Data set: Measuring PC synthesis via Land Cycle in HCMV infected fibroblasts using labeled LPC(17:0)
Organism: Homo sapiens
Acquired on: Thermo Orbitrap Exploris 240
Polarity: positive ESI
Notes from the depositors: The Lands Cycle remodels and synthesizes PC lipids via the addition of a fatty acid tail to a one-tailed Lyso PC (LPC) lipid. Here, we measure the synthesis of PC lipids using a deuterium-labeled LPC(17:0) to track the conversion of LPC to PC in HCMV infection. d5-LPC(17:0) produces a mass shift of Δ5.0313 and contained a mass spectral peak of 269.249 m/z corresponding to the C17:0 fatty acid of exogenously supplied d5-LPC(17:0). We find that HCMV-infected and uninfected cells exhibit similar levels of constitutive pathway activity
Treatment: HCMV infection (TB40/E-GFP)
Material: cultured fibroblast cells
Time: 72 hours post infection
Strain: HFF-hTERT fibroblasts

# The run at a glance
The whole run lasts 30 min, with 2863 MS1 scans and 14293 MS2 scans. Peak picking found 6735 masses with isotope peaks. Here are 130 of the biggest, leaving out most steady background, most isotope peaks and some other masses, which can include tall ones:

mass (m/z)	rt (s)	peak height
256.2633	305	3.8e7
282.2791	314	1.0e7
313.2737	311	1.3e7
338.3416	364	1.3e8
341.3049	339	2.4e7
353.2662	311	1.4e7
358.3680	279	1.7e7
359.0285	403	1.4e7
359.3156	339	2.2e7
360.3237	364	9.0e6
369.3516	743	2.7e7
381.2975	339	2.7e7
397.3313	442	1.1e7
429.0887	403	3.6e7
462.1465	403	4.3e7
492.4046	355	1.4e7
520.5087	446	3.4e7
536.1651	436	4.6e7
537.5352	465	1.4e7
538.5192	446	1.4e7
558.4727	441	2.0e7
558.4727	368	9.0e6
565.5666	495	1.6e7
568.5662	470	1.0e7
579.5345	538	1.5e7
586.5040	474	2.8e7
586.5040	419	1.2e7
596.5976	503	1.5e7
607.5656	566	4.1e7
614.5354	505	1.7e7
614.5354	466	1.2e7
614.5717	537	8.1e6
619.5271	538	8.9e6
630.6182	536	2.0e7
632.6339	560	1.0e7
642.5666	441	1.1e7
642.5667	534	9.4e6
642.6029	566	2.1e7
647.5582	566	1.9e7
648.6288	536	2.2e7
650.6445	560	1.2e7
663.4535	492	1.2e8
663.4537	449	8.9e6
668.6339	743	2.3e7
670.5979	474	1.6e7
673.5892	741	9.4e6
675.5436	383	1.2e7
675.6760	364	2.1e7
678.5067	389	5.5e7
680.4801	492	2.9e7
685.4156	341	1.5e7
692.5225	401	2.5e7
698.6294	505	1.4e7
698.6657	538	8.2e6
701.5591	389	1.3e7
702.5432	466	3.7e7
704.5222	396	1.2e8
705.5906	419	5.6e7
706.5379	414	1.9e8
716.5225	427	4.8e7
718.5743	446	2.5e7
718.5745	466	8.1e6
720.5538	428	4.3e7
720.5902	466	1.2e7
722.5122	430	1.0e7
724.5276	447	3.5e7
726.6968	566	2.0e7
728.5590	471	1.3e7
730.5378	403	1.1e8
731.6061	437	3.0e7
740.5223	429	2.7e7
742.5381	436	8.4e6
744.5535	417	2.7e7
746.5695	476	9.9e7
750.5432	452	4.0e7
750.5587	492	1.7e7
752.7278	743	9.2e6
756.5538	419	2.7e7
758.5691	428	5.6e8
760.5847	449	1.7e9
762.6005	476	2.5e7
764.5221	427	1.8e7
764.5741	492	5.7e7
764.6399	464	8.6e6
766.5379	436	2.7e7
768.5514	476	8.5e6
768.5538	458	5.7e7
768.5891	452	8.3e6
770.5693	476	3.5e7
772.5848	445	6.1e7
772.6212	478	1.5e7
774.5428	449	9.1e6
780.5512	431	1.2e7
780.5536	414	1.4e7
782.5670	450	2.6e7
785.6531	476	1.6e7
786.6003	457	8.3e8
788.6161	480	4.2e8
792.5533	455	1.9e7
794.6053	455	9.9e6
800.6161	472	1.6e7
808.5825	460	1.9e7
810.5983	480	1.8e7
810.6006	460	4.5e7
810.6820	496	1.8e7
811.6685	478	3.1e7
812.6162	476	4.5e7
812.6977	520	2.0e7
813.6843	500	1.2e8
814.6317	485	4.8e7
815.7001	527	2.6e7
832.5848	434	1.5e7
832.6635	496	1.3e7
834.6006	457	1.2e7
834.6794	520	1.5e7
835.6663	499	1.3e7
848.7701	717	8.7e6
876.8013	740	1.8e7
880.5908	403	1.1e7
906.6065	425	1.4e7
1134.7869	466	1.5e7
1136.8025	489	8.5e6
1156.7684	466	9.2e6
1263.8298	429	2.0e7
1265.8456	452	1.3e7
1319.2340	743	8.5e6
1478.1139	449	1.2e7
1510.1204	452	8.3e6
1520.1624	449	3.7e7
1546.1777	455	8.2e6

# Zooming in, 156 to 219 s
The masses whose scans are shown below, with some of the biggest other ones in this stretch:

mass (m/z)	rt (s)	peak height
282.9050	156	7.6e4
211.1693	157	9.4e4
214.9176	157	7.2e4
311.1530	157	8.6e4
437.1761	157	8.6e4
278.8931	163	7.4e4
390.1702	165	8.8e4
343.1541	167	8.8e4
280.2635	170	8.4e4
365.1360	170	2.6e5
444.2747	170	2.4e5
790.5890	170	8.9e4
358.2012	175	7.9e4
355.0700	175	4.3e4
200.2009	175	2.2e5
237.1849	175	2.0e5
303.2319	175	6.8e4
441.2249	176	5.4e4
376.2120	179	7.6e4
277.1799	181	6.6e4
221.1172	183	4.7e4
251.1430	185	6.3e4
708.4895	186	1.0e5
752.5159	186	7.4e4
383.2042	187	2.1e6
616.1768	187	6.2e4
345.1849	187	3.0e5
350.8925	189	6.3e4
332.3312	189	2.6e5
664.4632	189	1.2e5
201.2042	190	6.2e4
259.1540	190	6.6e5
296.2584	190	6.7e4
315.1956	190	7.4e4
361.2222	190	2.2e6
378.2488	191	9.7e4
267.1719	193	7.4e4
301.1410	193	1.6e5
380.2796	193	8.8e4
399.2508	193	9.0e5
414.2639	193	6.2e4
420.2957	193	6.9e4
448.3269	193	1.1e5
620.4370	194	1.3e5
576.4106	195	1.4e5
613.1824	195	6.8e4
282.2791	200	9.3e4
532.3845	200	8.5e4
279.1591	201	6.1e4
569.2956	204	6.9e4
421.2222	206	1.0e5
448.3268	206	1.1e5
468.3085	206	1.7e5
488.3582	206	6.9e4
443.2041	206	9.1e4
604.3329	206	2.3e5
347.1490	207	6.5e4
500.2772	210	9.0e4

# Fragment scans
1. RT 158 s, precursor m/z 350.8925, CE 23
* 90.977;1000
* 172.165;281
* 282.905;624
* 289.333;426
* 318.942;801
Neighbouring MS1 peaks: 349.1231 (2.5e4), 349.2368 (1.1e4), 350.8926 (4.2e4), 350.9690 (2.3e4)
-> Likely inorganic or metal-containing ion. Confidence 0.65.

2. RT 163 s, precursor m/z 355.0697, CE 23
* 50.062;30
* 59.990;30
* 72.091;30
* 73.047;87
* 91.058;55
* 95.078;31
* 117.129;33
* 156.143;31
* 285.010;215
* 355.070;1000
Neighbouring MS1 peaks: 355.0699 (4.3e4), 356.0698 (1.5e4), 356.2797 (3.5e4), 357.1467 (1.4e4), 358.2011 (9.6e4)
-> Likely siloxane background ion. Confidence 0.95.

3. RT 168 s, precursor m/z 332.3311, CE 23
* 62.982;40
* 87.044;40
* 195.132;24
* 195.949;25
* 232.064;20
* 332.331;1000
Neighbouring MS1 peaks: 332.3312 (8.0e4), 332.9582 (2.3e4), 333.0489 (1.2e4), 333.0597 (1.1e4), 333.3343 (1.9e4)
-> Ion formula probably C23H42N+.

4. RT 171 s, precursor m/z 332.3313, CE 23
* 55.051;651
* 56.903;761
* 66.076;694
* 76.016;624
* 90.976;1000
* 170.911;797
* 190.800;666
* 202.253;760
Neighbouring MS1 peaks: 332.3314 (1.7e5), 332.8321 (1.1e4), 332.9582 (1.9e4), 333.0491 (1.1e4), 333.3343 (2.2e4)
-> Ion formula C23H42N+; adduct and structure open. A better scan would help confirm this. Some main peaks are unassigned, so the spectrum may be mixed.

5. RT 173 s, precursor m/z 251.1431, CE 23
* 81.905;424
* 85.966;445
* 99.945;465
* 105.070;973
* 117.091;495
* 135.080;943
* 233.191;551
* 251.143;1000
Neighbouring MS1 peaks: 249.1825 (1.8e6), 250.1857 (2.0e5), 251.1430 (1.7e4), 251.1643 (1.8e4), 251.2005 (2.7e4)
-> Ion formula C18H19O+; adduct and structure open. A better scan would help confirm this. The spectrum may be mixed.

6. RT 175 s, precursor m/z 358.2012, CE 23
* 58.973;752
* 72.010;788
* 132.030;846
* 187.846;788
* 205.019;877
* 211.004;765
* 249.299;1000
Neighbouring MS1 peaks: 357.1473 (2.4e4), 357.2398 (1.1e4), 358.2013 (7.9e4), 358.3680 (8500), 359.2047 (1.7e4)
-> Ion formula probably C21H28NO4+. A better scan would help confirm this.

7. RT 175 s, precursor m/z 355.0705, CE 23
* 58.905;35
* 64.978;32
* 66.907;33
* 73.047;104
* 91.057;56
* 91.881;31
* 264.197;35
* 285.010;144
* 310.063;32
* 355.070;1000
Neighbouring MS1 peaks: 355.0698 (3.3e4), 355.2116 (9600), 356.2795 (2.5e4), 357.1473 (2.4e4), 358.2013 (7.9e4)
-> Likely siloxane background ion. Confidence 0.95.

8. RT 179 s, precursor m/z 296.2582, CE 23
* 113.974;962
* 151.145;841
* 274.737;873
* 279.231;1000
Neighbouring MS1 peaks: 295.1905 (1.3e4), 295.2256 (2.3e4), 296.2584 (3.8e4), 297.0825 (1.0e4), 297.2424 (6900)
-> Ion formula C18H34NO2+; adduct and structure open.

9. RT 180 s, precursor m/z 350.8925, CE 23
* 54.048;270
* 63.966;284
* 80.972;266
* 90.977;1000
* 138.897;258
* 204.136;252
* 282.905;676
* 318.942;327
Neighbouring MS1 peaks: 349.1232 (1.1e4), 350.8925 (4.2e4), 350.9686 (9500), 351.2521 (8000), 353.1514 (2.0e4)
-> Likely inorganic or metal-containing ion. Confidence 0.65.

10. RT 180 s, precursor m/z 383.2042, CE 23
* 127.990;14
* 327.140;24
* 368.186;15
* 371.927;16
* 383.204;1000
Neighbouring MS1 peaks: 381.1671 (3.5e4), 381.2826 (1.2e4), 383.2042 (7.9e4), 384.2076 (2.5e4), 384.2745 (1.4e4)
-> Ion formula C18H32NaO7+; adduct and structure open. A better scan would help confirm this.

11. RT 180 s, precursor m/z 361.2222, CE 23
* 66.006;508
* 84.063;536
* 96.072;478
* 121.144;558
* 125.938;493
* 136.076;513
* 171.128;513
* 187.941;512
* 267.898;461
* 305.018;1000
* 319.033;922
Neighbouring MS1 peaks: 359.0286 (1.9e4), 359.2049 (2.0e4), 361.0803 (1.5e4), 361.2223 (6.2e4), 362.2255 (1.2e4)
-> Elutes with scan 10, and the two masses fit one molecule, C18H32O7, as [M+Na]+ there and [M+H]+ here. So this ion is probably C18H33O7+.

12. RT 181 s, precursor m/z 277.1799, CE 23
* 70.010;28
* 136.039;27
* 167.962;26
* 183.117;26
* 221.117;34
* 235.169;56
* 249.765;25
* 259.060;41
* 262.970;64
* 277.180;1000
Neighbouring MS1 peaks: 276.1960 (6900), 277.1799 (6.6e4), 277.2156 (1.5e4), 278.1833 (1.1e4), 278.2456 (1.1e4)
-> Ion formula probably C17H25O3+. A better scan would help confirm this.

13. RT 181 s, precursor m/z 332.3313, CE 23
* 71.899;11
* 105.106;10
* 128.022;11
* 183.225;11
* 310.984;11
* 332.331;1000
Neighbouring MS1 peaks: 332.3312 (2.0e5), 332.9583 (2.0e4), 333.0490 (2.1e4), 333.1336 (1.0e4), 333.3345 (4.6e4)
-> Ion formula probably C23H42N+.

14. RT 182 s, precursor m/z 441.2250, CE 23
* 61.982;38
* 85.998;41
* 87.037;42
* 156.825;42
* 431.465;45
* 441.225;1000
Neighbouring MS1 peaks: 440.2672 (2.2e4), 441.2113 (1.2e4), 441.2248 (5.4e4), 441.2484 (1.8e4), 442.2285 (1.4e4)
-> Ion formula probably C24H34NaO6+. A better scan would help confirm this.

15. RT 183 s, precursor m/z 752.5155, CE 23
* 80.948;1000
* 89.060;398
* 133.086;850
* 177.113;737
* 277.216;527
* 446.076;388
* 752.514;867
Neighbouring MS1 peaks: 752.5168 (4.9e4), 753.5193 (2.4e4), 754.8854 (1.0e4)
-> Ion formula C38H74NO13+; adduct and structure open. Confidence 0.97.
Peak formulas, by exact mass: 89.060 C4H9O2+ | 133.086 C6H13O3+ | 177.113 C8H17O4+ | 277.216 C18H29O2+ | 752.514 precursor

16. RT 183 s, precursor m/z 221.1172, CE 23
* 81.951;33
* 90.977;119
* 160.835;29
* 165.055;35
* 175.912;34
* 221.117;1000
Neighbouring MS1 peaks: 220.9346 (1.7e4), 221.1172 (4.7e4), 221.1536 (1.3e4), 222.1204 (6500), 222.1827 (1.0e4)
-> Ion formula probably C13H17O3+. A better scan would help confirm this.

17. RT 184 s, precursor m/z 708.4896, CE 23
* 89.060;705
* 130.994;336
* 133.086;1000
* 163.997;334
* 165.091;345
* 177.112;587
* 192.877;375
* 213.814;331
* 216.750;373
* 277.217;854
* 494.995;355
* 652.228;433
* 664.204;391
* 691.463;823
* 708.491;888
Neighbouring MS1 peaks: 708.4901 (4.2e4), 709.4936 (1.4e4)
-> Ion formula C36H70NO12+; adduct and structure open. A better scan would help confirm this. Confidence 0.95.
Peak formulas, by exact mass: 89.060 C4H9O2+ | 133.086 C6H13O3+ | 165.091 C10H13O2+ | 177.112 C8H17O4+ | 691.463 C36H67O12+ (NH3 lost) | 708.491 precursor

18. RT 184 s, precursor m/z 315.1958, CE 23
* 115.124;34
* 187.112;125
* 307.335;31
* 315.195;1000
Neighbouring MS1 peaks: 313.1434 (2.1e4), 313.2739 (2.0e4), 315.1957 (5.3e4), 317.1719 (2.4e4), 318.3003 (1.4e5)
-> Ion formula probably C20H27O3+. Confidence 0.61.
Peak formulas, by exact mass: 187.112 C13H15O+ | 315.195 precursor

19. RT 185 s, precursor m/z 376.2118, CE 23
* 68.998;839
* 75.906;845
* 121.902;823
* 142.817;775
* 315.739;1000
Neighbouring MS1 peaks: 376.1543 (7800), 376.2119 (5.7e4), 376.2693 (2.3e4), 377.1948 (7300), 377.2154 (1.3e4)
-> Ion formula probably C21H30NO5+. Some main peaks are unassigned, so the spectrum may be mixed.

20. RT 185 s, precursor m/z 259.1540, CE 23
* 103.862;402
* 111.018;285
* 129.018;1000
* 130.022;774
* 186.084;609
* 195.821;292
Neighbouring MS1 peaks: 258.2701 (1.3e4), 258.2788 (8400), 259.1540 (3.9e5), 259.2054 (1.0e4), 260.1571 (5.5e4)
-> Ion formula C13H23O5+; adduct and structure open. A better scan would help confirm this. Some main peaks are unassigned, so the spectrum may be mixed.

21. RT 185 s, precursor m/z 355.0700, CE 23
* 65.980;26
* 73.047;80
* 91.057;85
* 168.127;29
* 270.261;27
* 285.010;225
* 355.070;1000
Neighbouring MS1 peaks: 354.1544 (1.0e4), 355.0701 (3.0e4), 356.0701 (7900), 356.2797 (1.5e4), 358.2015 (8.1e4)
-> Likely siloxane background ion. Confidence 0.95.

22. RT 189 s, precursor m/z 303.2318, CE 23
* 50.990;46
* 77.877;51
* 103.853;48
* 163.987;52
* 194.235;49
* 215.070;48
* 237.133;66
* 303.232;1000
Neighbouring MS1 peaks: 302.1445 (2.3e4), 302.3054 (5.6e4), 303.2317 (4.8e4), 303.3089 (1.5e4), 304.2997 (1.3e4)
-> Ion formula probably C20H31O2+. A better scan would help confirm this.

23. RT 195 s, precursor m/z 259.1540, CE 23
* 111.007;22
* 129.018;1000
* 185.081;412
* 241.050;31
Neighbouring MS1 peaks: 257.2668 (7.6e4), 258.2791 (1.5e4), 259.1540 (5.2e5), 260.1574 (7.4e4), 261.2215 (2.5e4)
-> Likely formula C13H22O5 ([M+H]+, ion C13H23O5+). Confidence 0.94.
Peak formulas, by exact mass: 129.018 C5H5O4+ | 185.081 C9H13O4+ (C4H10O lost)
Chance of each structure for C13H22O5 [M+H]+: bis(2-methylpropyl) 3-oxopentanedioate, CC(C)COC(=O)CC(=O)CC(=O)OCC(C)C, p=0.06 | dibutyl 3-oxopentanedioate, CCCCOC(=O)CC(=O)CC(=O)OCCCC, p=0.06 | dibutyl 2-acetylpropanedioate, CCCCOC(=O)C(C(C)=O)C(=O)OCCCC, p=0.06 | bis(2-methylpropyl) 2-acetylpropanedioate, CC(=O)C(C(=O)OCC(C)C)C(=O)OCC(C)C, p=0.05 | other, p=0.77

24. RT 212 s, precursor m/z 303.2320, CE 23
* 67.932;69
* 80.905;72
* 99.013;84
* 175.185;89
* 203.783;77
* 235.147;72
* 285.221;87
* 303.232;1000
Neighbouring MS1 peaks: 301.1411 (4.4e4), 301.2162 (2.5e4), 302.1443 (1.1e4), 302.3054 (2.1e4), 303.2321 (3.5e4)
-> Ion formula probably C20H31O2+.

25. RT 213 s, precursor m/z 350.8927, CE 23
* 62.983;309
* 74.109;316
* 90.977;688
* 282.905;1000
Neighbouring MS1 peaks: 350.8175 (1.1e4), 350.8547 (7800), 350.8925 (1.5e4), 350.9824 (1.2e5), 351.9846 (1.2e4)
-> Likely inorganic or metal-containing ion. Confidence 0.65. The spectrum may be mixed.

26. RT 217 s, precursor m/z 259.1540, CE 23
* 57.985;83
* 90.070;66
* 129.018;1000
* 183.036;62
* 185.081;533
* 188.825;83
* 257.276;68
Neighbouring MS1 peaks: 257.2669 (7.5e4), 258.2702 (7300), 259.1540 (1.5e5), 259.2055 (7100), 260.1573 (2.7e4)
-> Likely formula C13H22O5 ([M+H]+, ion C13H23O5+). Confidence 0.91.
Peak formulas, by exact mass: 129.018 C5H5O4+ | 185.081 C9H13O4+ (C4H10O lost)
Chance of each structure for C13H22O5 [M+H]+: dibutyl 3-oxopentanedioate, CCCCOC(=O)CC(=O)CC(=O)OCCCC, p=0.08 | dibutyl 2-acetylpropanedioate, CCCCOC(=O)C(C(C)=O)C(=O)OCCCC, p=0.04 | other, p=0.88

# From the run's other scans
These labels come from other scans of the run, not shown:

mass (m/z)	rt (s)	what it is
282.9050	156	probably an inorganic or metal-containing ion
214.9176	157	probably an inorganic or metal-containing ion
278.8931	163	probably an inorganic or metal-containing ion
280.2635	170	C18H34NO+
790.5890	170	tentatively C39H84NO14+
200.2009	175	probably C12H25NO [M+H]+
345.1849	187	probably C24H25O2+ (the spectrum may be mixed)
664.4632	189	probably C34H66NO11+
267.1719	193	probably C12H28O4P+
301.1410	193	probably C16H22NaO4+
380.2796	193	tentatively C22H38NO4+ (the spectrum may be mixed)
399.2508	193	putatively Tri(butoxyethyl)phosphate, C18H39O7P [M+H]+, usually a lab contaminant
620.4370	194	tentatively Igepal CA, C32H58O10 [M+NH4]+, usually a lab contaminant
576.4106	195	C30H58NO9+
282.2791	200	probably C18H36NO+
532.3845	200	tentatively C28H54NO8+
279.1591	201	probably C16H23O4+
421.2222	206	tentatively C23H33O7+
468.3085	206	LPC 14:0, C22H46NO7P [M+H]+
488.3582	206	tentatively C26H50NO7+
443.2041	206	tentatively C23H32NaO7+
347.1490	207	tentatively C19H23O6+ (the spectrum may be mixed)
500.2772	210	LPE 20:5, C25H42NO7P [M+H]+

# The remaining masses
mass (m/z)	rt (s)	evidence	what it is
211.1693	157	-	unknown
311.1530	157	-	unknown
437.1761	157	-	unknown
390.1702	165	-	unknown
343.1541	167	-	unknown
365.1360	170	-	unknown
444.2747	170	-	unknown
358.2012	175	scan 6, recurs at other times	tentatively C21H28NO4+ (perhaps background, or a peak's tail)
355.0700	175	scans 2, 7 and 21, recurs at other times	probably a siloxane background ion (perhaps background, or a peak's tail)
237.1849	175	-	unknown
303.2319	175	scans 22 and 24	tentatively C20H31O2+
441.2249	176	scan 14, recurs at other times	tentatively C24H34NaO6+ (perhaps background, or a peak's tail)
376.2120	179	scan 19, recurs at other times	tentatively C21H30NO5+ (the spectrum may be mixed) (perhaps background, or a peak's tail)
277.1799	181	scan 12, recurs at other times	tentatively C17H25O3+ (perhaps background, or a peak's tail)
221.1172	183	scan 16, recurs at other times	tentatively C13H17O3+ (perhaps background, or a peak's tail)
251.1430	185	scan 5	probably C18H19O+ (the spectrum may be mixed)
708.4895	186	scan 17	probably C36H70NO12+
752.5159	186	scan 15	C38H74NO13+
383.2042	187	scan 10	probably C18H32NaO7+, which with 361.2222 and 378.2488 fits [M+Na]+ of C18H32O7
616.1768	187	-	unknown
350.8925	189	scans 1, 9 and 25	probably an inorganic or metal-containing ion
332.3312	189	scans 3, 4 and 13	tentatively C23H42N+
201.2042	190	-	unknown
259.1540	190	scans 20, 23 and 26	probably C13H22O5 [M+H]+
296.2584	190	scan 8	probably C18H34NO2+
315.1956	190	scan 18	tentatively C20H27O3+
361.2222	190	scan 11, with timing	probably [M+H]+ of the molecule that gives 383.2042 (C18H32O7)
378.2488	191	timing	probably [M+NH4]+ of the molecule that gives 383.2042 (C18H32O7)
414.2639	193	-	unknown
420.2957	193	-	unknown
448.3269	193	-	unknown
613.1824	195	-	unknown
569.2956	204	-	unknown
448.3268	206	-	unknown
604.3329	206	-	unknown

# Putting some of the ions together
- At 187 s, 3 masses probably come from one molecule, C18H32O7: 383.2042 [M+Na]+, 361.2222 [M+H]+ and 378.2488 [M+NH4]+.